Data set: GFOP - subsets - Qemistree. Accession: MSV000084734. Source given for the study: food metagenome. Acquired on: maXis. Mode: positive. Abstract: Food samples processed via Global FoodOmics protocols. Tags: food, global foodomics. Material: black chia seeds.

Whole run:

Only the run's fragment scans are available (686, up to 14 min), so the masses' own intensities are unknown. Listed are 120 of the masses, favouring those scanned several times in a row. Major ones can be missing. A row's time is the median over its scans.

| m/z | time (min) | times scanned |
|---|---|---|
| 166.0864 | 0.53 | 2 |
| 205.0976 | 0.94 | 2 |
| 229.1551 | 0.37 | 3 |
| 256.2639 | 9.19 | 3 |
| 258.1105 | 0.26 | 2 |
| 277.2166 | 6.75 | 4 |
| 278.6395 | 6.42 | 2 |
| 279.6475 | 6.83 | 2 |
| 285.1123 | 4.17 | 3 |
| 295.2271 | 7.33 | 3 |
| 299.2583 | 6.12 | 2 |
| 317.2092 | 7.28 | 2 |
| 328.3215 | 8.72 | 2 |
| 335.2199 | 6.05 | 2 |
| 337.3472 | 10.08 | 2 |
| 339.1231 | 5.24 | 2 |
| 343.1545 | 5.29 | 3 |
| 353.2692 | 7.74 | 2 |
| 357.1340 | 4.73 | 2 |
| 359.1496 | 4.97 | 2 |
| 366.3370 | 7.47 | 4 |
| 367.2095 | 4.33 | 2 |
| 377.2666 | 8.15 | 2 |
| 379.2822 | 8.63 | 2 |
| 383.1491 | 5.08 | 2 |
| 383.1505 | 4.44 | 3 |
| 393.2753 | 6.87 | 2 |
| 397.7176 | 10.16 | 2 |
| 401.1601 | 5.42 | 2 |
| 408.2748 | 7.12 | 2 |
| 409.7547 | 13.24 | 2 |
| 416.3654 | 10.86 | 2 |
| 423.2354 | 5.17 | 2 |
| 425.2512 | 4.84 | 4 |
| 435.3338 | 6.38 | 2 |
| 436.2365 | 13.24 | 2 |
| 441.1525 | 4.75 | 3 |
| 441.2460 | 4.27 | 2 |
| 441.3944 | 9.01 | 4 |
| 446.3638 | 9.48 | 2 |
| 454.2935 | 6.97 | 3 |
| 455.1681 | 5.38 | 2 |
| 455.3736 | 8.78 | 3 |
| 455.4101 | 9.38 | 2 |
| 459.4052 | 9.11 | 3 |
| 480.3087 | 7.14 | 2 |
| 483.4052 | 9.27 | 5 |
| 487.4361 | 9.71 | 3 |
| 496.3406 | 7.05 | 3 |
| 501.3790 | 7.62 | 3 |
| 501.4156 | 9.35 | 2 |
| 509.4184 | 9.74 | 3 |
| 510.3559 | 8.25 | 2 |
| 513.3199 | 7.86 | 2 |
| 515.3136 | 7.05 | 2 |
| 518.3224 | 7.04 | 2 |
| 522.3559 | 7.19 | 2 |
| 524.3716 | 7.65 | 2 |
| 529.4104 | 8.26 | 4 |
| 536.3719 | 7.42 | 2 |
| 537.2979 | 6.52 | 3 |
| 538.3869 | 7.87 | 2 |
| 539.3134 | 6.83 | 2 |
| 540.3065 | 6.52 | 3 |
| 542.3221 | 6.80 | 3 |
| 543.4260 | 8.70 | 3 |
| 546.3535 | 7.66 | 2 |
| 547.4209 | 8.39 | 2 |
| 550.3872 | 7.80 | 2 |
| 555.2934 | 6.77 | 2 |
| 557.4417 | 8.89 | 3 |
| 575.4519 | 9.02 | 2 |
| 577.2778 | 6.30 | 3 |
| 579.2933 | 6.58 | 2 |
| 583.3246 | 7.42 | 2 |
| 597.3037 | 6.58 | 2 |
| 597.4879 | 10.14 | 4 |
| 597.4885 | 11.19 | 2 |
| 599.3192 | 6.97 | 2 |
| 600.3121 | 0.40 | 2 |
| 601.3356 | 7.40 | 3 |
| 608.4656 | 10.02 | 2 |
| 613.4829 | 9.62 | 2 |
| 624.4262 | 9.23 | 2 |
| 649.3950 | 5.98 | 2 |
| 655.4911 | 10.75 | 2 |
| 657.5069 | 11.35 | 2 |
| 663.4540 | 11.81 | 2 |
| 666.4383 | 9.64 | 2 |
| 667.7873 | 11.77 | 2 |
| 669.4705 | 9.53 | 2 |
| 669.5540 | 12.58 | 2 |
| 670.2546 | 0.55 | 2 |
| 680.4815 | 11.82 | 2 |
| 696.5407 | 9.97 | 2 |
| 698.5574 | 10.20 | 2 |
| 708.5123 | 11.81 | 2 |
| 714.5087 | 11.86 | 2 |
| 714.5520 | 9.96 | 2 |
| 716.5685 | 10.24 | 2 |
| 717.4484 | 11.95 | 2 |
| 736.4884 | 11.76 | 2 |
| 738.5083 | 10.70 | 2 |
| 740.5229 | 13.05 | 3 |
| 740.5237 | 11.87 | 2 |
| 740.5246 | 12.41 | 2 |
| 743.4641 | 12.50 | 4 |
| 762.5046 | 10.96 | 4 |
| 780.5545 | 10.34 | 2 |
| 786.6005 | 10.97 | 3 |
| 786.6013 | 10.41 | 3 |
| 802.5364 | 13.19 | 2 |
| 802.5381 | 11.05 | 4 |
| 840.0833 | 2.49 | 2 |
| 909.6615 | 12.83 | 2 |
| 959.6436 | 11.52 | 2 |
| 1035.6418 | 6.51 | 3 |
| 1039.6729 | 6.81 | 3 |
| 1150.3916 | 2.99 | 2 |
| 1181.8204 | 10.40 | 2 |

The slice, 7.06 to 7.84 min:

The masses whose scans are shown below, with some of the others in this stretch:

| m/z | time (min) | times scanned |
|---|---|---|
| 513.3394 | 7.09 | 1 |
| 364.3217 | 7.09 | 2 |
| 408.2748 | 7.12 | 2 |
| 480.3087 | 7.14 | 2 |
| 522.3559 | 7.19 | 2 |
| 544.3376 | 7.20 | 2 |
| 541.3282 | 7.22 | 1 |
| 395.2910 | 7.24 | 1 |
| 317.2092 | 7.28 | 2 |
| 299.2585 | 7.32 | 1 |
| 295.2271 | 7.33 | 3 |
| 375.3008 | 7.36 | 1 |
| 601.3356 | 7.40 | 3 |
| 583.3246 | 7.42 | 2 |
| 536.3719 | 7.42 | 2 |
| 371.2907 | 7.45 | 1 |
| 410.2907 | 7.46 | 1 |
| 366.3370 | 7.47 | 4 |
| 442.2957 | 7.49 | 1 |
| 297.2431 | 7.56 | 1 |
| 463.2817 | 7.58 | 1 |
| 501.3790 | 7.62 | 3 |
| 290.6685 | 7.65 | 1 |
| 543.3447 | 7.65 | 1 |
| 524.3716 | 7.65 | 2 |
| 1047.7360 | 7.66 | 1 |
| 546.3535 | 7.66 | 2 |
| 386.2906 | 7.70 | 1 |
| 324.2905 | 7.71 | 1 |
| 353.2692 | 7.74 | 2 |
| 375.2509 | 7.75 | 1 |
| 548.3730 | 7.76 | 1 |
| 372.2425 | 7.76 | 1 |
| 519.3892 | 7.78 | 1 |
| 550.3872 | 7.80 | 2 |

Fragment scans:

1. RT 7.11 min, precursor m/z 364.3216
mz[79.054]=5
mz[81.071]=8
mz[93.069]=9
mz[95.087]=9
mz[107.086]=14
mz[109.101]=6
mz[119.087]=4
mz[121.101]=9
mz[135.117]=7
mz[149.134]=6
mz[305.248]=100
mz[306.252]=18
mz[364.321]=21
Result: Ion C23H42NO2+, likely [M]+ of C23H42NO2; structure open. Estimated probability 0.96. Likely class: Organonitrogen compounds.
Peak assignments: 364.321 precursor | 305.248 C20H33O2+ | 135.117 C10H15+ | 121.101 C9H13+ | 109.101 C8H13+ | 107.086 C8H11+ | 93.069 C7H9+ | 79.054 C6H7+

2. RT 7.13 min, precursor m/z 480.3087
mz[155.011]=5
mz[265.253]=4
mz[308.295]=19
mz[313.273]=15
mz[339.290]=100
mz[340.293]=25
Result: Fragments are those of a lysophosphatidylethanolamine. Mass fits LPE 18:1, C23H46NO7P, as [M+H]+.
Peak assignments: 339.290 C21H39O3+ | 313.273 C19H37O3+ | 308.295 C20H38NO+ | 265.253 C18H33O+ | 155.011 C3H8O5P+

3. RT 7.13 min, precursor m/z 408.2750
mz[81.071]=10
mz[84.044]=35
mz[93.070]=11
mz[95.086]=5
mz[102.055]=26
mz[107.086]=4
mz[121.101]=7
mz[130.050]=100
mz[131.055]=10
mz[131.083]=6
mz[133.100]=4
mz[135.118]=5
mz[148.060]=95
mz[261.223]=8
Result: Ion C23H38NO5+, likely [M+H]+ of C23H37NO5; structure open. Estimated probability 0.95. Likely class: Carboxylic acids and derivatives.
Peak assignments: 148.060 C5H10NO4+ | 130.050 C5H8NO3+ | 121.101 C9H13+ | 107.086 C8H11+ | 102.055 C4H8NO2+ | 95.086 C7H11+ | 93.070 C7H9+ | 84.044 C4H6NO+

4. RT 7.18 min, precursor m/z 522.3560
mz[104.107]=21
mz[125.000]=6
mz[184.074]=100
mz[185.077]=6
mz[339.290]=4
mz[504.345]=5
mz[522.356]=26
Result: [M+H]+ of LPC 18:1, C26H52NO7P (rule-based lipid annotation).
Peak assignments: 522.356 precursor | 504.345 C26H51NO6P+ | 339.290 C21H39O3+ | 184.074 C5H15NO4P+ | 125.000 C2H6O4P+ | 104.107 C5H14NO+

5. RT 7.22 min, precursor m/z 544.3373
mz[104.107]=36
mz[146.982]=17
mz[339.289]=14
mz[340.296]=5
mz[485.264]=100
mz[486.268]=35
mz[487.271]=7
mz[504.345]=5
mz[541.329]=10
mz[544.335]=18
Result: Elutes with scan 4, and together they fit one molecule, C26H52NO7P, as [M+H]+ there and [M+Na]+ here. That would make the ion C26H52NNaO7P+.
Peak assignments: 485.264 C23H43NaO7P+ | 339.289 C21H39O3+ | 146.982 C2H5NaO4P+ | 104.107 C5H14NO+

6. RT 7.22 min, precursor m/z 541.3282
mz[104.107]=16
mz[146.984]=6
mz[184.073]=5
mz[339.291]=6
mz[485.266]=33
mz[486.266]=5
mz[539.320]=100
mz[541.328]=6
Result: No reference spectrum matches. No confident formula. Losses from the precursor: C4H8 to 485.266. By mass alone: 104.107 C5H14NO+. Often a marker: 104.107 (choline); isomers are possible.

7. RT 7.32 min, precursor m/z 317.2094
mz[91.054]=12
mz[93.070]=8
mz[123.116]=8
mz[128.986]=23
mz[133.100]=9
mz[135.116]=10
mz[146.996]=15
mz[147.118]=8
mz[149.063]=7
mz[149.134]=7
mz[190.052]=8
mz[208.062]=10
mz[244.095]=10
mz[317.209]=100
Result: Composition C18H30NaO3+; not identified further. This ion alone may not settle the call.

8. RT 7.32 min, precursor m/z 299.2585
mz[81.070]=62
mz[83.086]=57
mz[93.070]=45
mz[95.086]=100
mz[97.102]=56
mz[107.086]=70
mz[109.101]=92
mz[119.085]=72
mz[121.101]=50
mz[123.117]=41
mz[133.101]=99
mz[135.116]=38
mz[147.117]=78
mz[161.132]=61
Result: Tentatively the lipid FA 18:1;O (C18H34O3, [M+H]+). Estimated probability 0.51.
Peak assignments: 161.132 C12H17+ | 147.117 C11H15+ | 135.116 C10H15+ | 133.101 C10H13+ | 123.117 C9H15+ | 121.101 C9H13+ | 119.085 C9H11+ | 109.101 C8H13+ | 107.086 C8H11+ | 97.102 C7H13+ | 95.086 C7H11+ | 93.070 C7H9+ | 83.086 C6H11+ | 81.070 C6H9+

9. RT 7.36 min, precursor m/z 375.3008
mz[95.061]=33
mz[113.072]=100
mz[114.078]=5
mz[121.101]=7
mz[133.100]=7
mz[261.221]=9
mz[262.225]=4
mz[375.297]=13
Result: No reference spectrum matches. Ranked ion formulas (unconfirmed): C23H39N2O2+, score 0.83. If right, neutral C23H38N2O2, [M+H]+. If C23H39N2O2+: assigned product ions: 261.221 C18H29O+, 121.101 C9H13+, 113.072 C5H9N2O+, 95.061 C5H7N2+.

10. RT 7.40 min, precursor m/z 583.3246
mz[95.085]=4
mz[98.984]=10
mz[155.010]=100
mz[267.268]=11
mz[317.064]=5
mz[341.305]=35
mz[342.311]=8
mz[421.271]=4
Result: Likely the lipid LPI 18:0 (C27H53O12P, [M+H-H2O]+). Estimated probability 0.79.
Peak assignments: 421.271 C21H42O6P+ | 341.305 C21H41O3+ | 317.064 C9H18O10P+ | 267.268 C18H35O+ | 155.010 C3H8O5P+ | 98.984 H4O4P+ | 95.085 C7H11+

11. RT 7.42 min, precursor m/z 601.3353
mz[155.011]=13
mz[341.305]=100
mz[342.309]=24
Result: Likely the lipid LPI 18:0 (C27H53O12P, [M+H]+). Estimated probability 0.78.
Peak assignments: 341.305 C21H41O3+ | 155.011 C3H8O5P+

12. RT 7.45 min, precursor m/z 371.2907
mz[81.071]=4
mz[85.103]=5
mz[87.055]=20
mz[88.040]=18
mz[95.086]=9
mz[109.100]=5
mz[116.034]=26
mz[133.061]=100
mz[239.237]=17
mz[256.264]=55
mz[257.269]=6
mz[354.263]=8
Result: [M+H]+ of C20H38N2O4; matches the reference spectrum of C(CC)CCCCCCCCCCCCC(=O)NC(CC(N)=O)C(=O)O. Chain isomers are possible.
Peak assignments: 354.263 C20H36NO4+ | 256.264 C16H34NO+ | 239.237 C16H31O+ | 133.061 C4H9N2O3+ | 116.034 C4H6NO3+ | 95.086 C7H11+ | 88.040 C3H6NO2+ | 87.055 C3H7N2O+ | 81.071 C6H9+

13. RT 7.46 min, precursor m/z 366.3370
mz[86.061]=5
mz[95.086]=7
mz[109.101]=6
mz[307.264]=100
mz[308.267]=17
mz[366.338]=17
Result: Ion C23H44NO2+, likely [M]+ of C23H44NO2; structure open. Estimated probability 0.89.
Peak assignments: 366.338 precursor | 307.264 C20H35O2+ | 109.101 C8H13+ | 95.086 C7H11+ | 86.061 C4H8NO+

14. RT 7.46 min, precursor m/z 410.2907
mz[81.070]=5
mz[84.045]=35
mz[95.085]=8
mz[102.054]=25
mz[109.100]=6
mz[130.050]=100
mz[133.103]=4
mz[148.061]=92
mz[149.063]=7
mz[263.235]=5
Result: Ion C23H40NO5+, likely [M+H]+ of C23H39NO5; structure open. Estimated probability 0.97.
Peak assignments: 148.061 C5H10NO4+ | 130.050 C5H8NO3+ | 102.054 C4H8NO2+ | 95.085 C7H11+ | 84.045 C4H6NO+ | 81.070 C6H9+

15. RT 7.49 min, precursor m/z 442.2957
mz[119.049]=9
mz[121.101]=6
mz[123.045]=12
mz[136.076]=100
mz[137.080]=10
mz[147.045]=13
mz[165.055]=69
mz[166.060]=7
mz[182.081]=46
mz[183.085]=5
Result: Tentatively the lipid FA 18:3 amide of tyrosine (C27H39NO4, [M+H]+). Estimated probability 0.69.
Peak assignments: 182.081 C9H12NO3+ | 165.055 C9H9O3+ | 147.045 C9H7O2+ | 136.076 C8H10NO+ | 123.045 C7H7O2+ | 121.101 C9H13+ | 119.049 C8H7O+

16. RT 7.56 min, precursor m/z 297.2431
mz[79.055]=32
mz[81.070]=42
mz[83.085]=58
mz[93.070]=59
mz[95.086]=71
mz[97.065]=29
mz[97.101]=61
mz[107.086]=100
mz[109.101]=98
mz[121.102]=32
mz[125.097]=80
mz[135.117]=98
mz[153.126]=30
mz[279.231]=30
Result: Tentatively the lipid FA 18:2;O (C18H32O3, [M+H]+). Estimated probability 0.54.
Peak assignments: 135.117 C10H15+ | 125.097 C8H13O+ | 121.102 C9H13+ | 109.101 C8H13+ | 107.086 C8H11+ | 97.101 C7H13+ | 97.065 C6H9O+ | 95.086 C7H11+ | 93.070 C7H9+ | 83.085 C6H11+ | 81.070 C6H9+ | 79.055 C6H7+

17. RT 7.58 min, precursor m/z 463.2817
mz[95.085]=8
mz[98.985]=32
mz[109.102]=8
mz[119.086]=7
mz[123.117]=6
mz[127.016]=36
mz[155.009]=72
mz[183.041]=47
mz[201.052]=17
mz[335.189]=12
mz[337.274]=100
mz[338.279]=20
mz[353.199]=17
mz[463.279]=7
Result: [M+H]+ of C23H43O7P; a weak lead is CCCCCC=CCC=CCCCCCCCC(=O)OCC(O)COP(=O)(O)OCC or something close to it. Estimated probability 0.52. Likely class: Glycerophospholipids.
Possible structures for C23H43O7P [M+H]+ (probability): 0.41 CCCCCC=CCC=CCCCCCCCC(=O)OCC(O)COP(=O)(O)OCC | 0.05 CCCCCC=CCC=CCCCCCCCC(=O)OC(CO)COP(=O)(O)OCC (in silico) | 0.54 none of these
Peak assignments: 463.279 precursor | 337.274 C21H37O3+ | 201.052 C5H14O6P+ | 183.041 C5H12O5P+ | 127.016 C2H8O4P+ | 123.117 C9H15+ | 119.086 C9H11+ | 109.102 C8H13+ | 98.985 H4O4P+ | 95.085 C7H11+

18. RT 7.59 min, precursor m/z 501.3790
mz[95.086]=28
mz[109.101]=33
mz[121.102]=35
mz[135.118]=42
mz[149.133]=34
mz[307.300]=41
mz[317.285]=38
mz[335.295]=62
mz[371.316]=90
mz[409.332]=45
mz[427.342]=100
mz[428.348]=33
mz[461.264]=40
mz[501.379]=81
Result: Level 4: C28H52O7 | [M+H]+.
Peak assignments: 501.379 precursor | 427.342 C25H47O5+ | 409.332 C25H45O4+ | 371.316 C22H43O4+ | 335.295 C22H39O2+ | 307.300 C21H39O+ | 149.133 C11H17+ | 135.118 C10H15+ | 121.102 C9H13+ | 109.101 C8H13+ | 95.086 C7H11+

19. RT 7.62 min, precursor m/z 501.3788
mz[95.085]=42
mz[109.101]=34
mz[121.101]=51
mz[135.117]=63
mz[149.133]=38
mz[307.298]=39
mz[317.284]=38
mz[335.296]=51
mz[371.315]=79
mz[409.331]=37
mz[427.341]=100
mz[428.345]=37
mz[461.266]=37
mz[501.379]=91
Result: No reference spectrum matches. No confident formula. By mass alone: 149.133 C11H17+, 135.117 C10H15+, 121.101 C9H13+, 95.085 C7H11+.

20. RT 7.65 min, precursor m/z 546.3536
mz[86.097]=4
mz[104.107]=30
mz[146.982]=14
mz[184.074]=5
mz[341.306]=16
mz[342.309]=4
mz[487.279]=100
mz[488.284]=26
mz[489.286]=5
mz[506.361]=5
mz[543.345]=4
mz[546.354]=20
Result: LPC 18:0, C26H54NO7P, [M+Na]+ (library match). Branching and the place of the chain on the backbone are not determined. Class: lysophosphatidylcholine.
Peak assignments: 487.279 C23H45NaO7P+ | 341.306 C21H41O3+ | 146.982 C2H5NaO4P+ | 104.107 C5H14NO+ | 86.097 C5H12N+

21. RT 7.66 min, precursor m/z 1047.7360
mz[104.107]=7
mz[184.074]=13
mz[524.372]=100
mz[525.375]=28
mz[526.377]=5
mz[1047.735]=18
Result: Comes out with scan 20, and the two masses fit one molecule, C26H54NO7P, as [M+Na]+ there and [2M+H]+ here. That would make the ion C52H109N2O14P2+.

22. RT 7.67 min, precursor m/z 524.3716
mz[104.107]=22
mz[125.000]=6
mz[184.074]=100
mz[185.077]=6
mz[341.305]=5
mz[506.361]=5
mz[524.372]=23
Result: Appears at about the same time as scan 20, and the two masses fit one molecule, C26H54NO7P, as [M+Na]+ there and [M+H]+ here. [M+H]+ of LPC 18:0, C26H54NO7P (rule-based lipid annotation).
Peak assignments: 524.372 precursor | 506.361 C26H53NO6P+ | 341.305 C21H41O3+ | 184.074 C5H15NO4P+ | 125.000 C2H6O4P+ | 104.107 C5H14NO+

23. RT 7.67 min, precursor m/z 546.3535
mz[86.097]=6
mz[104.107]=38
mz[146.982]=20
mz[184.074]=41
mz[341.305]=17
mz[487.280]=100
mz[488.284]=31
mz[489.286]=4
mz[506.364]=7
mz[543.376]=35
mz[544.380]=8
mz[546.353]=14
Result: Tentatively the lipid LPC 18:0 (C26H54NO7P, [M+Na]+). Estimated probability 0.52.
Peak assignments: 546.353 precursor | 487.280 C23H45NaO7P+ | 341.305 C21H41O3+ | 146.982 C2H5NaO4P+ | 104.107 C5H14NO+ | 86.097 C5H12N+

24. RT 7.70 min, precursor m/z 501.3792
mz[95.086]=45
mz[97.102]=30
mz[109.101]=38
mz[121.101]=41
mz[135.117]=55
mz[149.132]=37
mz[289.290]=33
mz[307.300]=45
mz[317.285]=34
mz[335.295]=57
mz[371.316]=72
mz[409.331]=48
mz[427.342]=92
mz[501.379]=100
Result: Formula C28H52O7 ([M+H]+), rings plus double bonds: 3. No structure assigned.
Peak assignments: 501.379 precursor | 427.342 C25H47O5+ | 409.331 C25H45O4+ | 371.316 C22H43O4+ | 335.295 C22H39O2+ | 307.300 C21H39O+ | 289.290 C21H37+ | 149.132 C11H17+ | 135.117 C10H15+ | 121.101 C9H13+ | 109.101 C8H13+ | 97.102 C7H13+ | 95.086 C7H11+

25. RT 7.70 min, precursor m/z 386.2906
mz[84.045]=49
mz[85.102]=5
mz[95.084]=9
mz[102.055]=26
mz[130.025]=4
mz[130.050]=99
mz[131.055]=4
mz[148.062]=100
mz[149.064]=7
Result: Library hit: CCCCCCCCCCCCCCCC(=O)NC(CCC(=O)O)C(=O)O; C21H39NO5; [M+H]+. Chain isomers are possible.
Peak assignments: 130.050 C5H8NO3+ | 102.055 C4H8NO2+ | 85.102 C6H13+ | 84.045 C4H6NO+

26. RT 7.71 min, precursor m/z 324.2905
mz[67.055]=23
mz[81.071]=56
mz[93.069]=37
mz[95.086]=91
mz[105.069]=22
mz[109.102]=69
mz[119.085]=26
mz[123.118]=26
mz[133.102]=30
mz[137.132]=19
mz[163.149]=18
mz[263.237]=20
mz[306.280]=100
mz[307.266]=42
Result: Ion C20H38NO2+, likely [M+H]+ of C20H37NO2; structure open. Estimated probability 0.98.
Peak assignments: 306.280 C20H36NO+ | 263.237 C18H31O+ | 163.149 C12H19+ | 133.102 C10H13+ | 123.118 C9H15+ | 109.102 C8H13+ | 95.086 C7H11+ | 93.069 C7H9+ | 81.071 C6H9+ | 67.055 C5H7+

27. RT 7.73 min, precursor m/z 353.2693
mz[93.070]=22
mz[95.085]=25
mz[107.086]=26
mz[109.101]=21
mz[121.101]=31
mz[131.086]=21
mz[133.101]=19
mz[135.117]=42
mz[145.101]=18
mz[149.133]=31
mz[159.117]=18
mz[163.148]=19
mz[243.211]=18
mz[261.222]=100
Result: Ion C21H37O4+, likely [M+H]+ of C21H36O4; structure open. Estimated probability 0.99.
Peak assignments: 261.222 C18H29O+ | 243.211 C18H27+ | 163.148 C12H19+ | 159.117 C12H15+ | 149.133 C11H17+ | 145.101 C11H13+ | 135.117 C10H15+ | 133.101 C10H13+ | 131.086 C10H11+ | 121.101 C9H13+ | 109.101 C8H13+ | 107.086 C8H11+ | 95.085 C7H11+ | 93.070 C7H9+

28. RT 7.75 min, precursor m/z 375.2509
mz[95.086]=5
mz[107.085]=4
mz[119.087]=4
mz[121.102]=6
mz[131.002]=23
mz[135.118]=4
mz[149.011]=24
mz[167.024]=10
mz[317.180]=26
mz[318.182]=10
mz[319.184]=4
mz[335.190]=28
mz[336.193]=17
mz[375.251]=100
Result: Elutes with scan 27, and together they fit one molecule, C21H36O4, as [M+H]+ there and [M+Na]+ here. So this ion is probably C21H36NaO4+.

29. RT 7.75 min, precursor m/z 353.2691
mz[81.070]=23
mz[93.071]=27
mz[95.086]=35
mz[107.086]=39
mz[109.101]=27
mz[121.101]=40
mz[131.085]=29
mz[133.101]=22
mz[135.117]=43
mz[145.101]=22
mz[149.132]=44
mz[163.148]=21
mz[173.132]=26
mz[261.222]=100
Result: Ion C21H37O4+, likely [M+H]+ of C21H36O4; structure open. Estimated probability 0.98. Likely class: Fatty Acyls.
Peak assignments: 261.222 C18H29O+ | 173.132 C13H17+ | 163.148 C12H19+ | 149.132 C11H17+ | 145.101 C11H13+ | 135.117 C10H15+ | 133.101 C10H13+ | 131.085 C10H11+ | 121.101 C9H13+ | 109.101 C8H13+ | 107.086 C8H11+ | 95.086 C7H11+ | 93.071 C7H9+ | 81.070 C6H9+

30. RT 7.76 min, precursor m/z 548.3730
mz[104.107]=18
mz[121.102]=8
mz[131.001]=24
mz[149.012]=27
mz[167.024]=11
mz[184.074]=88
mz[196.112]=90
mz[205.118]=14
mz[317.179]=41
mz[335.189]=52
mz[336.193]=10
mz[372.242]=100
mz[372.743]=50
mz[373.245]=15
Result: [M+H]+ of LPC 20:2, C28H54NO7P (rule-based lipid annotation).
Peak assignments: 196.112 C14H14N+ | 184.074 C5H15NO4P+ | 121.102 C9H13+ | 104.107 C5H14NO+

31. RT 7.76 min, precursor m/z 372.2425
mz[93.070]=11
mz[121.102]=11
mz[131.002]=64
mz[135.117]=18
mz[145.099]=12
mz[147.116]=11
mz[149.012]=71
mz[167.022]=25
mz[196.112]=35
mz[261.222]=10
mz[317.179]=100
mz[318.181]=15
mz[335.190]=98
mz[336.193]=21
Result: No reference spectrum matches. No confident formula. By mass alone: 147.116 C11H15+, 135.117 C10H15+, 93.070 C7H9+.

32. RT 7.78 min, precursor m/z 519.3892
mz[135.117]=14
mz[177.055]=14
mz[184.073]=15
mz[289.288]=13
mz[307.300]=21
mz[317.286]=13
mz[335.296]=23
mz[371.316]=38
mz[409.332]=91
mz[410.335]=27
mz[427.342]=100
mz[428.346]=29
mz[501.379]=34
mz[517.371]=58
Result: Ion C28H55O8+, likely [M+H]+ of C28H54O8; structure open. Estimated probability 0.92. Likely class: Glycerolipids.
Possible structures for C28H54O8 [M+H]+ (probability): 0.14 O=C(CCCCCCCCCCCCCCCCCCCCC(=O)OCC(O)CO)OCC(O)CO (in silico) | 0.03 CC(C)CCCCCCCCCCCCCCCC(CC(=O)OCC(O)CO)C(=O)OCC(O)CO | 0.03 O=C(CCCCCCCCCCCCCCCCCCCCC(=O)OC(CO)CO)OC(CO)CO (in silico) | 0.80 none of these
Peak assignments: 501.379 C28H53O7+ | 427.342 C25H47O5+ | 409.332 C25H45O4+ | 371.316 C22H43O4+ | 307.300 C21H39O+ | 177.055 C10H9O3+ | 135.117 C10H15+

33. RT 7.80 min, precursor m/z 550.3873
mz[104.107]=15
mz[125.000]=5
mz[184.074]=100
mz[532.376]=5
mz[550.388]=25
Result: [M+H]+ of LPC 20:1, C28H56NO7P (rule-based lipid annotation).
Peak assignments: 550.388 precursor | 532.376 C28H55NO6P+ | 184.074 C5H15NO4P+ | 125.000 C2H6O4P+ | 104.107 C5H14NO+

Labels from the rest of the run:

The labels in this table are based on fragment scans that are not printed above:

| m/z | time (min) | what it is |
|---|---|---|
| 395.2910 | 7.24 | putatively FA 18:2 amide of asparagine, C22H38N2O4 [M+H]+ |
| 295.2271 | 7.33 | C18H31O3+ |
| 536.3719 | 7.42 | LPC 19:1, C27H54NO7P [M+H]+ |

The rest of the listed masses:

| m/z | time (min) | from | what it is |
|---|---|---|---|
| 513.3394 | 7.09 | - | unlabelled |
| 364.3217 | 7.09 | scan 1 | probably C23H42NO2 [M]+ |
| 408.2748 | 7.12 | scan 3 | probably C23H37NO5 [M+H]+ |
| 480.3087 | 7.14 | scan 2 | LPE 18:1, C23H46NO7P [M+H]+ |
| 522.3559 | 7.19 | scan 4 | LPC 18:1, C26H52NO7P [M+H]+ |
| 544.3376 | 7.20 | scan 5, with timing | probably [M+Na]+ of the molecule that gives 522.3559 (LPC 18:1) |
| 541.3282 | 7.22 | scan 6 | unlabelled |
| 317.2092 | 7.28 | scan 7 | probably C18H30NaO3+ |
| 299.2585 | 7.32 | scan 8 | tentatively FA 18:1;O, C18H34O3 [M+H]+ |
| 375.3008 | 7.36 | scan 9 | unlabelled |
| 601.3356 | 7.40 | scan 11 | likely LPI 18:0, C27H53O12P [M+H]+ |
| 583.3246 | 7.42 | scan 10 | likely LPI 18:0, C27H53O12P [M+H-H2O]+ |
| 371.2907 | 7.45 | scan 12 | putatively CCCCCCCCCCCCCCCC(=O)NC(CC(N)=O)C(=O)O or an isomer, C20H38N2O4 [M+H]+ |
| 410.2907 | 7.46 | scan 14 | probably C23H39NO5 [M+H]+ |
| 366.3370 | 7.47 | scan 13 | probably C23H44NO2 [M]+ |
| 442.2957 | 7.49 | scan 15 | tentatively FA 18:3 amide of tyrosine, C27H39NO4 [M+H]+ |
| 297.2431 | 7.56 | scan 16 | tentatively FA 18:2;O, C18H32O3 [M+H]+ |
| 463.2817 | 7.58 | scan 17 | tentatively CCCCCC=CCC=CCCCCCCCC(=O)OCC(O)COP(=O)(O)OCC or an isomer, C23H43O7P [M+H]+ |
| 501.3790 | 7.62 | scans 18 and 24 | probably C28H52O7 [M+H]+ |
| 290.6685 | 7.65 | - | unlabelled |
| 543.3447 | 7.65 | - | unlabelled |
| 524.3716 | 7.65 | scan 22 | LPC 18:0, C26H54NO7P [M+H]+ |
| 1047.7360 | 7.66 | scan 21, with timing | probably [2M+H]+ of the molecule that gives 524.3716 (LPC 18:0) |
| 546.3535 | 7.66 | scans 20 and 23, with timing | probably [M+Na]+ of the molecule that gives 524.3716 (LPC 18:0) |
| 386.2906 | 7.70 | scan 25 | putatively CCCCCCCCCCCCCCCC(=O)NC(CCC(=O)O)C(=O)O or an isomer, C21H39NO5 [M+H]+ |
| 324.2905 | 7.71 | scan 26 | probably C20H37NO2 [M+H]+ |
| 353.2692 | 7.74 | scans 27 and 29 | probably C21H36O4 [M+H]+ |
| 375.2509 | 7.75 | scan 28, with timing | probably [M+Na]+ of the molecule that gives 353.2692 (C21H36O4) |
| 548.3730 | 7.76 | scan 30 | LPC 20:2, C28H54NO7P [M+H]+ |
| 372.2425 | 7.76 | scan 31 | unlabelled |
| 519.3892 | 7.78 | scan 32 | probably C28H54O8 [M+H]+ |
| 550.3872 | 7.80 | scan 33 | LPC 20:1, C28H56NO7P [M+H]+ |

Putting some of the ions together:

- At 7.19 min, 2 masses probably come from one molecule, LPC 18:1 (C26H52NO7P): 522.3559 [M+H]+ and 544.3376 [M+Na]+.
- At 7.65 min, 3 masses probably come from one molecule, LPC 18:0 (C26H54NO7P): 524.3716 [M+H]+, 546.3535 [M+Na]+ and 1047.7360 [2M+H]+.
- At 7.74 min, 2 masses probably come from one molecule, C21H36O4: 353.2692 [M+H]+ and 375.2509 [M+Na]+.